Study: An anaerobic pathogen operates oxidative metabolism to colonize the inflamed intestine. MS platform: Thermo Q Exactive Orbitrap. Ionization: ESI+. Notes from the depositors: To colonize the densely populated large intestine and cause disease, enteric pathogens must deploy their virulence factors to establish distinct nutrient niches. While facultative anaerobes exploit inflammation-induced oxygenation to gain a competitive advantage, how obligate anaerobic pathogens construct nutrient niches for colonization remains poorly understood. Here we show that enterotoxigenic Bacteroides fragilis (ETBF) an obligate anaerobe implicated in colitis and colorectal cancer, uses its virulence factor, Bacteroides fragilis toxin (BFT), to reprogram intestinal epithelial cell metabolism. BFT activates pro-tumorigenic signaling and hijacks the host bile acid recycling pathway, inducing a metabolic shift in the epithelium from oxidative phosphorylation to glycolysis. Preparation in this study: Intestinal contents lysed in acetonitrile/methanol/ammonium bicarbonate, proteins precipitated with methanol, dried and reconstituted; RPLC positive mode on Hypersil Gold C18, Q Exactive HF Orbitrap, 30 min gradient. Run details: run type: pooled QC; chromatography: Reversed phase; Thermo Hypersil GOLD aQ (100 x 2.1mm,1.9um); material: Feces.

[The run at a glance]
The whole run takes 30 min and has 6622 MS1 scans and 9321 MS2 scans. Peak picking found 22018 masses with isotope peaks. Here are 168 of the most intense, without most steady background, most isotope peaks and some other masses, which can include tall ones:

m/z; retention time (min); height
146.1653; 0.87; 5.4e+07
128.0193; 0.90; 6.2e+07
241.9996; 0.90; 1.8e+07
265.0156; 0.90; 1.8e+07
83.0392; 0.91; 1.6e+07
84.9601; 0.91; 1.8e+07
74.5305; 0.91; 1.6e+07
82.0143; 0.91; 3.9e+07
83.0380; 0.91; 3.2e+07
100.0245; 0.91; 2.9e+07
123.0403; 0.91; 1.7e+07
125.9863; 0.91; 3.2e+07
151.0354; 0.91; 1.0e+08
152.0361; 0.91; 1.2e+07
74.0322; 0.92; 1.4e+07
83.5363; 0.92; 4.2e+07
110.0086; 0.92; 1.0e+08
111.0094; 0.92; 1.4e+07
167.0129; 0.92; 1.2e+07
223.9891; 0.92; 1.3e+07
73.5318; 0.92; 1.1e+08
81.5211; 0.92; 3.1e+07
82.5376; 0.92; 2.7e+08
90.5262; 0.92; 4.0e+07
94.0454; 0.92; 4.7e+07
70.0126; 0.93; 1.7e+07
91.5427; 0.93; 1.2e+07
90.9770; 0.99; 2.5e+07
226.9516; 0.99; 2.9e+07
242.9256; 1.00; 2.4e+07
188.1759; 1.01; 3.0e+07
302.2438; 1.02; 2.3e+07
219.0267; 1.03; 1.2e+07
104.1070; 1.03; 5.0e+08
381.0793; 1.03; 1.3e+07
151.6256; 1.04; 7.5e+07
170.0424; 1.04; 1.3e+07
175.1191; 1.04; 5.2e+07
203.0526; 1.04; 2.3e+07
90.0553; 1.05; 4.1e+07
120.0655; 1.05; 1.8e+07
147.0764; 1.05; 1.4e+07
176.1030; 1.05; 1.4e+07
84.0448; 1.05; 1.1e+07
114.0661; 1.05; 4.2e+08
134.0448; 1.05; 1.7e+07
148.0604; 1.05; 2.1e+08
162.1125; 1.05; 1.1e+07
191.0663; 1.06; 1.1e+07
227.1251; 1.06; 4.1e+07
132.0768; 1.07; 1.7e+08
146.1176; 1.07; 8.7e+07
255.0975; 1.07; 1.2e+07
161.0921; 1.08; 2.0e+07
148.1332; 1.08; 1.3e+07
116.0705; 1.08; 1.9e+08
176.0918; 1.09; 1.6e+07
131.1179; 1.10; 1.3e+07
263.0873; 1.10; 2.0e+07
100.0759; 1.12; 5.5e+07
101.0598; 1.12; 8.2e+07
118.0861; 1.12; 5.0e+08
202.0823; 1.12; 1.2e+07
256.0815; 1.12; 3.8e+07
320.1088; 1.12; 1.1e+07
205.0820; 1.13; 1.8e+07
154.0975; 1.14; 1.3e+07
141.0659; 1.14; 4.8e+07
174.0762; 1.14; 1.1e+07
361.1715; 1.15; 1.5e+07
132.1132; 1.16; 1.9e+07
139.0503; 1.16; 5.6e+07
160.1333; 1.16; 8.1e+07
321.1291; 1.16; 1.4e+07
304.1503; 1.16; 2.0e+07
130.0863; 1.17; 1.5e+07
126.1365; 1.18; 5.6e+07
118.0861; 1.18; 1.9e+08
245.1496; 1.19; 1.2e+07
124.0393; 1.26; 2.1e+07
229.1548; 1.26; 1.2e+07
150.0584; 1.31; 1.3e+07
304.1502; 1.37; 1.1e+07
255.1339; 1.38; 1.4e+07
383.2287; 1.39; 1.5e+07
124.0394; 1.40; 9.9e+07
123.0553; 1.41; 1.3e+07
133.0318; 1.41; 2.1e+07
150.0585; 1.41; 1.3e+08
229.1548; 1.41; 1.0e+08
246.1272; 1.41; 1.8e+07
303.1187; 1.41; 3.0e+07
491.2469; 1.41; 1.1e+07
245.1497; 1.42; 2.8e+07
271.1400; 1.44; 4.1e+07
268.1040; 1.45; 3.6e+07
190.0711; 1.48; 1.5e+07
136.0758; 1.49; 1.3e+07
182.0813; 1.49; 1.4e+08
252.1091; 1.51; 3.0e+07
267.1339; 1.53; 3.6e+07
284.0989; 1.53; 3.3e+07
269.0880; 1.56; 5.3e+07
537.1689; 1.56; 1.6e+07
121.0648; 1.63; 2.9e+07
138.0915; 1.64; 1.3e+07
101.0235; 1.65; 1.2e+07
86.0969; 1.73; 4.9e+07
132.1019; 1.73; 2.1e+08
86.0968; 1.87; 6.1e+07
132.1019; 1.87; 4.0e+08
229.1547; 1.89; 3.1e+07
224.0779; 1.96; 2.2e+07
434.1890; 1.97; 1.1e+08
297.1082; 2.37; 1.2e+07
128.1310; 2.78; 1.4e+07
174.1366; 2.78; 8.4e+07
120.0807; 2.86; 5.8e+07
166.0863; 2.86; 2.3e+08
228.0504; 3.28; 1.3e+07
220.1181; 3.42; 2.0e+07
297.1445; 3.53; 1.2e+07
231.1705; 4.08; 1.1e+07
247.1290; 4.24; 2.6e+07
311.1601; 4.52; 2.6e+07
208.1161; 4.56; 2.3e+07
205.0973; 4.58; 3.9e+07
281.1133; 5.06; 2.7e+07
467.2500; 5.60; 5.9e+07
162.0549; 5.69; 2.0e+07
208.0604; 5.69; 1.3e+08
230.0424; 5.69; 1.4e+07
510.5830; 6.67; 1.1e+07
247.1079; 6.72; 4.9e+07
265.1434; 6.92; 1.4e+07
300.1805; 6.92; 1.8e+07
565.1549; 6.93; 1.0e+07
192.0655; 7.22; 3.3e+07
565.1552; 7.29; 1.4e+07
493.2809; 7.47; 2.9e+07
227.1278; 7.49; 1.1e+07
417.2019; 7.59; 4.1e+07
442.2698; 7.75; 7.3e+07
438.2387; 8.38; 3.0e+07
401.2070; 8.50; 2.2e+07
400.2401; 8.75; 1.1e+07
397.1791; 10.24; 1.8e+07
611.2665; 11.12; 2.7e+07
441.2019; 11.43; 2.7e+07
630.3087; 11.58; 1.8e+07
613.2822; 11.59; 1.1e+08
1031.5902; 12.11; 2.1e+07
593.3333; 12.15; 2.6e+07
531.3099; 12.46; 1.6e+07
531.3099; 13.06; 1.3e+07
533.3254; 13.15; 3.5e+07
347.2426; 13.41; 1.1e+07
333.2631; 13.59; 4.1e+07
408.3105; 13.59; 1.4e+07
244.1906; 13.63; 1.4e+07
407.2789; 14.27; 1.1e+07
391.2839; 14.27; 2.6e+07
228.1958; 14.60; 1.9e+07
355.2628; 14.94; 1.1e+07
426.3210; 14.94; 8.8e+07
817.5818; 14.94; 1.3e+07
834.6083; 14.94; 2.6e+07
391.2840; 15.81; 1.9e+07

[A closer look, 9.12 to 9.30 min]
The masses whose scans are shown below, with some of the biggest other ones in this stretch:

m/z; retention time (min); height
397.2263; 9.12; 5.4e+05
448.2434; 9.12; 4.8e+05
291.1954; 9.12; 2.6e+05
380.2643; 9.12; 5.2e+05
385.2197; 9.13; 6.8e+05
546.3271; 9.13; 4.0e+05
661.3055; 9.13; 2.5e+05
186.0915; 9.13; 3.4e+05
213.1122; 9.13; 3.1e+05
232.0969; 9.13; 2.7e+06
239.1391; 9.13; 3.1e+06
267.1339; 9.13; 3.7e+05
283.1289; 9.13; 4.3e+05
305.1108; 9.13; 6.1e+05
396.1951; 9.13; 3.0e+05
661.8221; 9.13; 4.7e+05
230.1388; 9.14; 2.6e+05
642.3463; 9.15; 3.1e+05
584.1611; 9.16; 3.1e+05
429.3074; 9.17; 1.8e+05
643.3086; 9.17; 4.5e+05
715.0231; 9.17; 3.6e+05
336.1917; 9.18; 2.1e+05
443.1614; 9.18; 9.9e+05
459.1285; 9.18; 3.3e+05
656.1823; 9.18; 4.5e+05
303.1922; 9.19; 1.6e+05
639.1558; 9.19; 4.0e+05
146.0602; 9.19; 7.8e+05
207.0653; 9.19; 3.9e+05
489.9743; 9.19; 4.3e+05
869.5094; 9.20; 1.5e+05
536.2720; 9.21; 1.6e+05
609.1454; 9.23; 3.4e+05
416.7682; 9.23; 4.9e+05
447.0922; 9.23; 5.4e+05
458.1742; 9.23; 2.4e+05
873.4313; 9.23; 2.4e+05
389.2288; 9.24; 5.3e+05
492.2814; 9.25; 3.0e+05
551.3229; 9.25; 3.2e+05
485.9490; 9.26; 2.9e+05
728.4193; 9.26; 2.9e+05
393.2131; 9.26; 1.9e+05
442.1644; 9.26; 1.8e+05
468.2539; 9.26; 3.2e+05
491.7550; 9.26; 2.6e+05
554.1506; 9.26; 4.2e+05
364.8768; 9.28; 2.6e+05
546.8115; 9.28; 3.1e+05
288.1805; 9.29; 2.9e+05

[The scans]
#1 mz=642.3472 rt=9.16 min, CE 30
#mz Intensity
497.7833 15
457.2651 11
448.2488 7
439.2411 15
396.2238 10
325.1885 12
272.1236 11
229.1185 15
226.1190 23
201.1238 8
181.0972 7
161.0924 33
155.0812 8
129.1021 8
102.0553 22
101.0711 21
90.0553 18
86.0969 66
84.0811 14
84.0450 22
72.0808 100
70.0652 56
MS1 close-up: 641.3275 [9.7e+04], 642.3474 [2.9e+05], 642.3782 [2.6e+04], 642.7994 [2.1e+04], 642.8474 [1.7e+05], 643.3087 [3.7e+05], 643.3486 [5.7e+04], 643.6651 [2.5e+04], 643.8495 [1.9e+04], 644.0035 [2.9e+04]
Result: Small ions: 161.0924 C6H13N2O3+, 155.0812 C7H11N2O2+, 129.1021 C6H13N2O+, 102.0553 C4H8NO2+, 101.0711 C4H9N2O+, 90.0553 C3H8NO2+, 86.0969 C5H12N+, 84.0811 C5H10N+, 72.0808 C4H10N+, 70.0652 C4H8N+. Possible markers: 86.0969 (leucine or isoleucine immonium), 70.0652 (proline immonium). Candidate ion formulas, none certain: C26H53N5O11P+ 0.16. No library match.

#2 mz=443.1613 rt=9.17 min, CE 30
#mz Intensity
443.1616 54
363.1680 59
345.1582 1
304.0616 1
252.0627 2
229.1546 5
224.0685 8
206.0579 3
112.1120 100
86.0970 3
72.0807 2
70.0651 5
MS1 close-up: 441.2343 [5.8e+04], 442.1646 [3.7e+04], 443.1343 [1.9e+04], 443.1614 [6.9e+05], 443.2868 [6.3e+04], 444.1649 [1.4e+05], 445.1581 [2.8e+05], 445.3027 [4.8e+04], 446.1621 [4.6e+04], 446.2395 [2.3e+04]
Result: Tentative composition C16H32N2O8PS+. The call may need more than this one scan.
Assigned peaks: 443.1616 = precursor | 363.1680 = C15H28N2O6P+ (loss of CH4O2S) | 229.1546 = C11H21N2O3+ | 224.0685 = C7H15NO5P+ | 112.1120 = C7H14N+ | 70.0651 = C4H8N+

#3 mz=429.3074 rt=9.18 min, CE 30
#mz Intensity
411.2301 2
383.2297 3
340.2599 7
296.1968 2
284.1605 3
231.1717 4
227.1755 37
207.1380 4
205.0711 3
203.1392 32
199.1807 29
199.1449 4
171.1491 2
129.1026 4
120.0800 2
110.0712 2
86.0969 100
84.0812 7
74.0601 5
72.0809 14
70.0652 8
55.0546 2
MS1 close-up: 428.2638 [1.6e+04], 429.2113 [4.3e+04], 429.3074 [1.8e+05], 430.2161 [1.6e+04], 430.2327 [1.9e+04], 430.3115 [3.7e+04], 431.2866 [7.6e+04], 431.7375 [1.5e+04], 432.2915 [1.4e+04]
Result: Likely formula C21H40N4O5 ([M+H]+, ion C21H41N4O5+).
Assigned peaks: 340.2599 = C18H34N3O3+ (loss of C3H7NO2) | 227.1755 = C12H23N2O2+ | 203.1392 = C9H19N2O3+ | 199.1807 = C11H23N2O+ | 199.1449 = C10H19N2O2+ | 129.1026 = C6H13N2O+ | 86.0969 = C5H12N+ | 84.0812 = C5H10N+ | 74.0601 = C3H8NO+ | 72.0809 = C4H10N+ | 70.0652 = C4H8N+

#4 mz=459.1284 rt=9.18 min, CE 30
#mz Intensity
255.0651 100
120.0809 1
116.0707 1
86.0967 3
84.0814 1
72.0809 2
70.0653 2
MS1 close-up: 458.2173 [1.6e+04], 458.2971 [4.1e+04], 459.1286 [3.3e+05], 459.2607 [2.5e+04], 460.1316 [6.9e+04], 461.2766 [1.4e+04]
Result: Tentative composition C23H23O10+.
Assigned peaks: 255.0651 = C15H11O4+

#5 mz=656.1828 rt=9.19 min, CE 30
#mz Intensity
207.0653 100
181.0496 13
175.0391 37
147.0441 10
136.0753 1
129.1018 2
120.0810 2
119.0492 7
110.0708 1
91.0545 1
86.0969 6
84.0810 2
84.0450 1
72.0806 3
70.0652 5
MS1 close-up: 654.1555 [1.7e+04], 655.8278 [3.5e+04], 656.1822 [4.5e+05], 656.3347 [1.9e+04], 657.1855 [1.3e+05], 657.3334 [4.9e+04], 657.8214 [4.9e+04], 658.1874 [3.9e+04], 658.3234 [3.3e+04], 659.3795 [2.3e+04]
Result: Likely formula C28H30O17 ([M+NH4]+, ion C28H34NO17+). Likely class: Organooxygen compounds.
Assigned peaks: 207.0653 = C11H11O4+ | 181.0496 = C9H9O4+ | 175.0391 = C10H7O3+ | 147.0441 = C9H7O2+ | 119.0492 = C8H7O+

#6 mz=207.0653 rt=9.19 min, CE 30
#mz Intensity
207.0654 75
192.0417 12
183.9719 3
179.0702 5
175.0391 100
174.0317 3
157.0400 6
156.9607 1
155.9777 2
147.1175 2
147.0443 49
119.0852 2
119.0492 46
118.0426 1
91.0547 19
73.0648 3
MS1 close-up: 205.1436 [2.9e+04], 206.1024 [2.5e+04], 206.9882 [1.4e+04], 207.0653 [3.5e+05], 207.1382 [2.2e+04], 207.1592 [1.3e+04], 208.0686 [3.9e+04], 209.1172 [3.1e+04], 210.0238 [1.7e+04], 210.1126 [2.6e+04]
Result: Elutes with scan 5, which has this ion among its fragments, so it may be a piece formed before the scan. Going by this scan only: Composition C11H11O4+; not identified further. Likely class: Cinnamic acids and derivatives.
Assigned peaks: 207.0654 = precursor | 192.0417 = C10H8O4+• | 179.0702 = C10H11O3+ (loss of CO) | 175.0391 = C10H7O3+ (loss of CH4O) | 147.0443 = C9H7O2+ (loss of C2H4O2) | 119.0492 = C8H7O+ (loss of C3H4O3) | 91.0547 = C7H7+

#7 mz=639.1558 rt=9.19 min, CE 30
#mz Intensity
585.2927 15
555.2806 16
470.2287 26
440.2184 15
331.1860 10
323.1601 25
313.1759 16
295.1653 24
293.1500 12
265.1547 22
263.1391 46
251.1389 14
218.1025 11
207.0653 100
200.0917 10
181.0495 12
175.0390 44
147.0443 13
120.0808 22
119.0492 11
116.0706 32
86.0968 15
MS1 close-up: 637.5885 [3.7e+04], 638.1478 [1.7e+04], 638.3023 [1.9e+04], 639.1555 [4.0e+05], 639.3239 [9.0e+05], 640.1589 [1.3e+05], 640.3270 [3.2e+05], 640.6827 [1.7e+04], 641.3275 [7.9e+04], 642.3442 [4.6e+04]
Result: Small ions: 120.0808 C8H10N+, 116.0706 C5H10NO2+, 86.0968 C5H12N+. Possible markers: 120.0808 (phenylalanine immonium). No formula scored well. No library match. The spectrum may be mixed.

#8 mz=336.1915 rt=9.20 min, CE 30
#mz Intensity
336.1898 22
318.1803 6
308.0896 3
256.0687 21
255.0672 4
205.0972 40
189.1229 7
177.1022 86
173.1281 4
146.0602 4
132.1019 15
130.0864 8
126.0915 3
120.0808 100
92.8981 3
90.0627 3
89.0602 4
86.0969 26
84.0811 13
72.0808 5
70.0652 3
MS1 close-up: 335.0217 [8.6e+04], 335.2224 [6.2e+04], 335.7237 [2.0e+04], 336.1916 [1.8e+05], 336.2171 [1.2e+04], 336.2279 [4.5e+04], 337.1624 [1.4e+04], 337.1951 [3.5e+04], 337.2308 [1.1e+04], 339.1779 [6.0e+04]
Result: Likely formula C17H25N3O4 ([M+H]+, ion C17H26N3O4+).
Assigned peaks: 336.1898 = precursor | 205.0972 = C11H13N2O2+ | 189.1229 = C8H17N2O3+ | 177.1022 = C10H13N2O+ | 146.0602 = C9H8NO+ | 132.1019 = C6H14NO2+ | 130.0864 = C6H12NO2+ | 120.0808 = C8H10N+ | 86.0969 = C5H12N+ | 84.0811 = C5H10N+ | 72.0808 = C4H10N+
Possible structures for C17H25N3O4 [M+H]+ (probability): Gly-Phe-Leu, CC(C)CC(NC(=O)C(Cc1ccccc1)NC(=O)CN)C(=O)O: 0.20 | Gly-Phe-Ile, CCC(C)C(NC(=O)C(Cc1ccccc1)NC(=O)CN)C(=O)O: 0.06 | Phe-Gly-Leu, CC(C)CC(NC(=O)CNC(=O)C(N)Cc1ccccc1)C(=O)O: 0.03 | none of these: 0.71

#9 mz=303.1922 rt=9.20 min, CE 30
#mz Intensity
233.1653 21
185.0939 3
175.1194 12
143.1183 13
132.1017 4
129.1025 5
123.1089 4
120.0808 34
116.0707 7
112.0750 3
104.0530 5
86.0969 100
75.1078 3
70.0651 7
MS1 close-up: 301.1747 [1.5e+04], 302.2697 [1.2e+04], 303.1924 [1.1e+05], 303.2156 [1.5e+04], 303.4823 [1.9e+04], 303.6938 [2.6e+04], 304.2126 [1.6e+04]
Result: Small ions: 143.1183 C7H15N2O+, 129.1025 C6H13N2O+, 116.0707 C5H10NO2+, 86.0969 C5H12N+, 70.0651 C4H8N+. Possible markers: 86.0969 (leucine or isoleucine immonium). Candidate ion formulas, none certain: C14H27N2O5+ 0.17. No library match.

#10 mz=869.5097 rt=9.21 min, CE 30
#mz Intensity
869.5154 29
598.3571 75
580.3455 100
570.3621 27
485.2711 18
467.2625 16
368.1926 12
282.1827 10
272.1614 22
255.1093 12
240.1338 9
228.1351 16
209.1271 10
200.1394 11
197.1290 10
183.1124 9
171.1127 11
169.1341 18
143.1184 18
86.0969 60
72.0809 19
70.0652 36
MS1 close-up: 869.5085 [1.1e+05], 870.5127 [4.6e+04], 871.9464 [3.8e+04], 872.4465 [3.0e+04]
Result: Small ions: 171.1127 C8H15N2O2+, 169.1341 C9H17N2O+, 143.1184 C7H15N2O+, 86.0969 C5H12N+, 72.0809 C4H10N+, 70.0652 C4H8N+. Possible markers: 86.0969 (leucine or isoleucine immonium), 70.0652 (proline immonium). No formula scored well. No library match.

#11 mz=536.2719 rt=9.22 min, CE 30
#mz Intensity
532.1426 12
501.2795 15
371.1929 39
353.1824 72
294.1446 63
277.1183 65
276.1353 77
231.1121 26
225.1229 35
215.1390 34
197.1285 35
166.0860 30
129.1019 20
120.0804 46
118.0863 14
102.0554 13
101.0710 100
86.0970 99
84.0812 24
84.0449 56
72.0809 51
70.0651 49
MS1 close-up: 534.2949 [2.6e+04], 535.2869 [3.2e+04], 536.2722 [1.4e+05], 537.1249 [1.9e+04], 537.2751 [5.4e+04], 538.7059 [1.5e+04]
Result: Likely formula C25H37N5O8 ([M+H]+, ion C25H38N5O8+).
Assigned peaks: 371.1929 = C16H27N4O6+ | 353.1824 = C16H25N4O5+ | 294.1446 = C14H20N3O4+ | 277.1183 = C14H17N2O4+ | 276.1353 = C14H18N3O3+ | 231.1121 = C13H15N2O2+ | 225.1229 = C11H17N2O3+ | 215.1390 = C10H19N2O3+ | 197.1285 = C10H17N2O2+ | 166.0860 = C9H12NO2+ | 129.1019 = C6H13N2O+ | 120.0804 = C8H10N+ | 118.0863 = C5H12NO2+ | 102.0554 = C4H8NO2+ | 101.0710 = C4H9N2O+ | 86.0970 = C5H12N+ | 84.0812 = C5H10N+ | 84.0449 = C4H6NO+ | 72.0809 = C4H10N+ | 70.0651 = C4H8N+
Possible structures for C25H37N5O8 [M+H]+ (probability): CC(C)CC(NC(=O)C(N)CCC(=O)O)C(=O)NC(CCC(N)=O)C(=O)NC(Cc1ccccc1)C(=O)O (in silico): 0.15 | none of these: 0.85

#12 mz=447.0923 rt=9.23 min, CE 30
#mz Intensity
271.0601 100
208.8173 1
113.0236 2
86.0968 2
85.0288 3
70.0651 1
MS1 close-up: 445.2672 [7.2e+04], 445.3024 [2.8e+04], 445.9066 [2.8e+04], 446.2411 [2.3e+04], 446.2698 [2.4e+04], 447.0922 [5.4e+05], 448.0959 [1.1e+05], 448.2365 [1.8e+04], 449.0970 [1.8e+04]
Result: Likely formula C21H18O11 ([M+H]+, ion C21H19O11+).
Assigned peaks: 271.0601 = C15H11O5+

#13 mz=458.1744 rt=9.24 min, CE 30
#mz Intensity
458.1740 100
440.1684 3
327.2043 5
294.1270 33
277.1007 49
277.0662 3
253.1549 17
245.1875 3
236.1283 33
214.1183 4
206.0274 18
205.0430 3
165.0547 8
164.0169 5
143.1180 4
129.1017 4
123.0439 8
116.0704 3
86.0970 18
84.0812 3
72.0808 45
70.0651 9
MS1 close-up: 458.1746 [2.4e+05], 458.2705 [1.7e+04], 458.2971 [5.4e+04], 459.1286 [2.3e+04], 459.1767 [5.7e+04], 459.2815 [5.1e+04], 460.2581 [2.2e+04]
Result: Candidate ion formulas, none certain: C23H28N3O5S+ 0.78. Top candidate: [M+H]+ of C23H27N3O5S. Under C23H28N3O5S+: peaks explained: 253.1549 C13H21N2O3+, 236.1283 C13H18NO3+, 214.1183 C9H16N3O3+, 206.0274 C10H8NO2S+, 205.0430 C10H9N2OS+, 165.0547 C9H9O3+, 164.0169 C8H6NOS+, 143.1180 C7H15N2O+, 129.1017 C6H13N2O+, 123.0439 C7H7O2+, 116.0704 C5H10NO2+, 86.0970 C5H12N+, 84.0812 C5H10N+, 72.0808 C4H10N+, 70.0651 C4H8N+. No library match.

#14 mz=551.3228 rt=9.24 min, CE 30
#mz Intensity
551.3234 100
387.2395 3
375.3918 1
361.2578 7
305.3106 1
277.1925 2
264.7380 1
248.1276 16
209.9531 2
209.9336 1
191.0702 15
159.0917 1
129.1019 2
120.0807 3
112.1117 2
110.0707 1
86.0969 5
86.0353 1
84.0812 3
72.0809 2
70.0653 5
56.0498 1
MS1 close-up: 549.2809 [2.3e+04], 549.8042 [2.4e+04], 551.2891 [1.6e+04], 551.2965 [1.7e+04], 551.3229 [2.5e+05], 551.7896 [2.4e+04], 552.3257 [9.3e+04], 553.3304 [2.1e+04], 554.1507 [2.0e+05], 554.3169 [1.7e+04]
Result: Likely formula C31H42N4O5 ([M+H]+, ion C31H43N4O5+).
Assigned peaks: 551.3234 = precursor | 387.2395 = C21H31N4O3+ | 248.1276 = C14H18NO3+ | 191.0702 = C11H11O3+ | 159.0917 = C10H11N2+ | 129.1019 = C6H13N2O+ | 120.0807 = C8H10N+ | 112.1117 = C7H14N+ | 110.0707 = C5H8N3+ | 86.0969 = C5H12N+ | 84.0812 = C5H10N+ | 72.0809 = C4H10N+ | 70.0653 = C4H8N+ | 56.0498 = C3H6N+
Possible structures for C31H42N4O5 [M+H]+ (probability): COc1ccc(C=CC(=O)N2CCCCN(C=O)CCCNC(c3ccccc3)CC(=O)NCCC2)cc1OC (in silico): 0.12 | none of these: 0.88

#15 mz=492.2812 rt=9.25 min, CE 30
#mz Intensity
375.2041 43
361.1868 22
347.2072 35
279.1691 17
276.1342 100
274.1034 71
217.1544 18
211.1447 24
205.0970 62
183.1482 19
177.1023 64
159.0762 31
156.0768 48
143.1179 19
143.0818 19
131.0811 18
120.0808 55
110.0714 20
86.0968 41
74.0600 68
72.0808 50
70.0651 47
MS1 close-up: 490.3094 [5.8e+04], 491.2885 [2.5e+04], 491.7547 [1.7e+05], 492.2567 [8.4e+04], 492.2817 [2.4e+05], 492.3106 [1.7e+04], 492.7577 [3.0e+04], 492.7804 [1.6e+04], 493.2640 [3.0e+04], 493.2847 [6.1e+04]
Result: Tentative composition C24H38N5O6+. The spectrum may be mixed.
Assigned peaks: 361.1868 = C18H25N4O4+ | 347.2072 = C18H27N4O3+ | 279.1691 = C13H21N5O2+• | 276.1342 = C14H18N3O3+ | 274.1034 = C10H16N3O6+ | 217.1544 = C10H21N2O3+ | 211.1447 = C11H19N2O2+ | 205.0970 = C11H13N2O2+ | 177.1023 = C10H13N2O+ | 159.0762 = C6H11N2O3+ | 156.0768 = C6H10N3O2+ | 143.1179 = C7H15N2O+ | 143.0818 = C6H11N2O2+ | 131.0811 = C5H11N2O2+ | 120.0808 = C8H10N+ | 110.0714 = C5H8N3+ | 86.0968 = C5H12N+ | 74.0600 = C3H8NO+ | 72.0808 = C4H10N+ | 70.0651 = C4H8N+

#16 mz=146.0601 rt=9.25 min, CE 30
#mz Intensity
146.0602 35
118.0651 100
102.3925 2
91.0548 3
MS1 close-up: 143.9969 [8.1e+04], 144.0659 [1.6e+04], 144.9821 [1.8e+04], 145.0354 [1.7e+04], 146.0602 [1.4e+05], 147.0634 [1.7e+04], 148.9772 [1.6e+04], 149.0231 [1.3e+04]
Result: Composition C9H8NO+; not identified further. Likely class: Indoles and derivatives.
Assigned peaks: 146.0602 = precursor | 118.0651 = C8H8N+ (loss of CO)

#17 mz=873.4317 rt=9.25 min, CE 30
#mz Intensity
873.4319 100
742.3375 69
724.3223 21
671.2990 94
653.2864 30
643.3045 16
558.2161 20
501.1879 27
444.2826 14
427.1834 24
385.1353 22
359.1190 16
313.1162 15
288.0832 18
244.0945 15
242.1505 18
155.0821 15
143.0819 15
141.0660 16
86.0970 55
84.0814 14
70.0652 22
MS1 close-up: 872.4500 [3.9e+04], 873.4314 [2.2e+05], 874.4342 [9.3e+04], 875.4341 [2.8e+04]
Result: Small ions: 155.0821 C7H11N2O2+, 143.0819 C6H11N2O2+, 141.0660 C6H9N2O2+, 84.0814 C5H10N+, 70.0652 C4H8N+. Possible markers: 84.0814 (lysine or pipecolate immonium), 70.0652 (proline immonium). No formula scored well. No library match.

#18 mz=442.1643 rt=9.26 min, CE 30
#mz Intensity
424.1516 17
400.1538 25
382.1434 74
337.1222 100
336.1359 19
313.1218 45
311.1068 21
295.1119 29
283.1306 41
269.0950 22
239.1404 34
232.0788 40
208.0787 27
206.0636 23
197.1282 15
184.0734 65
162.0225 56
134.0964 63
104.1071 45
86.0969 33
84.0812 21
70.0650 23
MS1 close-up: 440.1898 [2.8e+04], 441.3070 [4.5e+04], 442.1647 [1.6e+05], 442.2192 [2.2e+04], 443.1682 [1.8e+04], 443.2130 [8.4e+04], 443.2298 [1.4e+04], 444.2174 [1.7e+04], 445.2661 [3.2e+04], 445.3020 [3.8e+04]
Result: Losses from the precursor: C2H2O to 400.1538, C2H4O2 to 382.1434, C5H7NO3 to 313.1218. Small ions: 134.0964 C9H12N+, 104.1071 C5H14NO+, 86.0969 C5H12N+, 84.0812 C5H10N+, 70.0650 C4H8N+. Possible markers: 104.1071 (choline), 84.0812 (lysine or pipecolate immonium), 70.0650 (proline immonium). Candidate ion formulas, none certain: C19H28N3O7S+ 0.25. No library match.

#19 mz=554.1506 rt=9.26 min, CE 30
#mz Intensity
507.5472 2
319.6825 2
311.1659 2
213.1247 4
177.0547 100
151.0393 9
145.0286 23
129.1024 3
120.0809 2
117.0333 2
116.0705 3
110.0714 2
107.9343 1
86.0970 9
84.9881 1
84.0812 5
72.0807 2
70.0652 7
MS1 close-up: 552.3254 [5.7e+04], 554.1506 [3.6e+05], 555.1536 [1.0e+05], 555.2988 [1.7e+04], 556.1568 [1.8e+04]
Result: Likely formula C24H24O14 ([M+NH4]+, ion C24H28NO14+).
Assigned peaks: 177.0547 = C10H9O3+ | 151.0393 = C8H7O3+ | 145.0286 = C9H5O2+
Possible structures for C24H24O14 [M+NH4]+ (probability): COc1cc(C=CC(=O)OC(C(O)C(=O)O)C(O)C(OC(=O)c2ccc(O)c(OC)c2)C(=O)O)ccc1O (in silico): 0.07 | COc1cc(C=CC(=O)OC(C(=O)O)C(O)C(O)C(OC(=O)c2ccc(O)c(OC)c2)C(=O)O)ccc1O (in silico): 0.06 | none of these: 0.87

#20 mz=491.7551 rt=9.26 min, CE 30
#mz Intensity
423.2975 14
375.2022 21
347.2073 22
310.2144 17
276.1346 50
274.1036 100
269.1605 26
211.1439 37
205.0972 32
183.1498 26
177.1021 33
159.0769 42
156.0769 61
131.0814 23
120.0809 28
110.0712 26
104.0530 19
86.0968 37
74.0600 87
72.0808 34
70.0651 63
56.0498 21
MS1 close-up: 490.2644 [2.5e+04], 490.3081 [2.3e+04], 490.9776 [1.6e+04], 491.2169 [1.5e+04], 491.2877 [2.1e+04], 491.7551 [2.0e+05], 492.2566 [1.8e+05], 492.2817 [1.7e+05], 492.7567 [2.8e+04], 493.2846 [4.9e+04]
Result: Small ions: 159.0769 C6H11N2O3+, 156.0769 C6H10N3O2+, 131.0814 C5H11N2O2+, 120.0809 C8H10N+, 110.0712 C5H8N3+, 86.0968 C5H12N+, 74.0600 C3H8NO+, 72.0808 C4H10N+, 70.0651 C4H8N+, 56.0498 C3H6N+. Possible markers: 120.0809 (phenylalanine immonium), 110.0712 (histidine immonium), 86.0968 (leucine or isoleucine immonium). No formula scored well. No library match. The spectrum may be mixed.

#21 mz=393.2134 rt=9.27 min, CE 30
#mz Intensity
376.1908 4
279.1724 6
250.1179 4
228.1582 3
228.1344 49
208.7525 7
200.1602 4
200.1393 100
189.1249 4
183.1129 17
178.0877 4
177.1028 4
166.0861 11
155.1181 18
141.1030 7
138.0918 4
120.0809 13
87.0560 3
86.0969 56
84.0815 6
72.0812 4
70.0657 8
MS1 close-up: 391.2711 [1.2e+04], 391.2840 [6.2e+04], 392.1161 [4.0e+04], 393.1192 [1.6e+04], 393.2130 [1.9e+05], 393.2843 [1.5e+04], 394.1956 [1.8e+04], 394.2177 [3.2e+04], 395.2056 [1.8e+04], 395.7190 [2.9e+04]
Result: [M+H]+ of C19H28N4O5; a weak lead is Asn-Ile-Phe, CCC(C)C(NC(=O)C(N)CC(N)=O)C(=O)NC(Cc1ccccc1)C(=O)O or something close to it. Likely class: Polypeptides.
Assigned peaks: 250.1179 = C12H16N3O3+ | 228.1344 = C10H18N3O3+ | 200.1393 = C9H18N3O2+ | 183.1129 = C9H15N2O2+ | 177.1028 = C10H13N2O+ | 166.0861 = C9H12NO2+ | 155.1181 = C8H15N2O+ | 141.1030 = C7H13N2O+ | 120.0809 = C8H10N+ | 86.0969 = C5H12N+ | 84.0815 = C5H10N+ | 72.0812 = C4H10N+ | 70.0657 = C4H8N+
Possible structures for C19H28N4O5 [M+H]+ (probability): Asn-Ile-Phe, CCC(C)C(NC(=O)C(N)CC(N)=O)C(=O)NC(Cc1ccccc1)C(=O)O: 0.09 | Asn-Leu-Phe, CC(C)CC(NC(=O)C(N)CC(N)=O)C(=O)NC(Cc1ccccc1)C(=O)O: 0.08 | none of these: 0.83

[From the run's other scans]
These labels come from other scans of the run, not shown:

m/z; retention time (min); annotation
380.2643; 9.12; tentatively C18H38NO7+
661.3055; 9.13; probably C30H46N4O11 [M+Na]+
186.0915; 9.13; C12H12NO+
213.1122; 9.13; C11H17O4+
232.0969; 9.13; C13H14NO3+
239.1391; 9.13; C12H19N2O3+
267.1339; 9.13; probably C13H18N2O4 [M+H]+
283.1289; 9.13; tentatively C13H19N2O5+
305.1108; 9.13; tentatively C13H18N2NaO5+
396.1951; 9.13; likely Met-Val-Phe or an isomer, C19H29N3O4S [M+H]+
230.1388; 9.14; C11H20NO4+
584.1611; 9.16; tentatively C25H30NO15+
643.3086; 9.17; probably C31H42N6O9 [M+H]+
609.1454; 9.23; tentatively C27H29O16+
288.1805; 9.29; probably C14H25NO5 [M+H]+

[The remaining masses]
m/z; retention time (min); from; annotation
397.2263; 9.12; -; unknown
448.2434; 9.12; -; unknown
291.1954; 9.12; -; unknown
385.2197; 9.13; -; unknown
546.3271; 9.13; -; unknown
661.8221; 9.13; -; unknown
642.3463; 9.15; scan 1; unknown
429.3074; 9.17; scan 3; probably C21H40N4O5 [M+H]+
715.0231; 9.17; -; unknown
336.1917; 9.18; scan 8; probably C17H25N3O4 [M+H]+
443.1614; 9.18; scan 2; tentatively C16H32N2O8PS+
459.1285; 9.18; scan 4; tentatively C23H23O10+
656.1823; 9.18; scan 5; probably C28H30O17 [M+NH4]+
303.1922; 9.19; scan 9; unknown
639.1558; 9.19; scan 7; unknown
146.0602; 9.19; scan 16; C9H8NO+
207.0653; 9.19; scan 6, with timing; C11H11O4+, probably an in-source fragment of the molecule that gives 656.1823 (C28H30O17)
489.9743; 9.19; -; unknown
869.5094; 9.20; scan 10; unknown
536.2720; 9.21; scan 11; probably C25H37N5O8 [M+H]+
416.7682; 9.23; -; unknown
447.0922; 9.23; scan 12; probably C21H18O11 [M+H]+
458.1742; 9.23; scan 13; unknown
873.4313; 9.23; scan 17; unknown
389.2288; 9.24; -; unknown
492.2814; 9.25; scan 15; tentatively C24H38N5O6+ (the spectrum may be mixed)
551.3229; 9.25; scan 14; probably C31H42N4O5 [M+H]+
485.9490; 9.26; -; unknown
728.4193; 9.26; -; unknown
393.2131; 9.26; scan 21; tentatively Asn-Ile-Phe or an isomer, C19H28N4O5 [M+H]+
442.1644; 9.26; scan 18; unknown
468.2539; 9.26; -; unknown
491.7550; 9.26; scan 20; unknown
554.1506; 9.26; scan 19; probably C24H24O14 [M+NH4]+
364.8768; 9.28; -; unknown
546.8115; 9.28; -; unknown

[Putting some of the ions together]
- At 9.18 min, 2 masses probably come from one molecule, C28H30O17: 656.1823 [M+NH4]+ and 207.0653 fragment.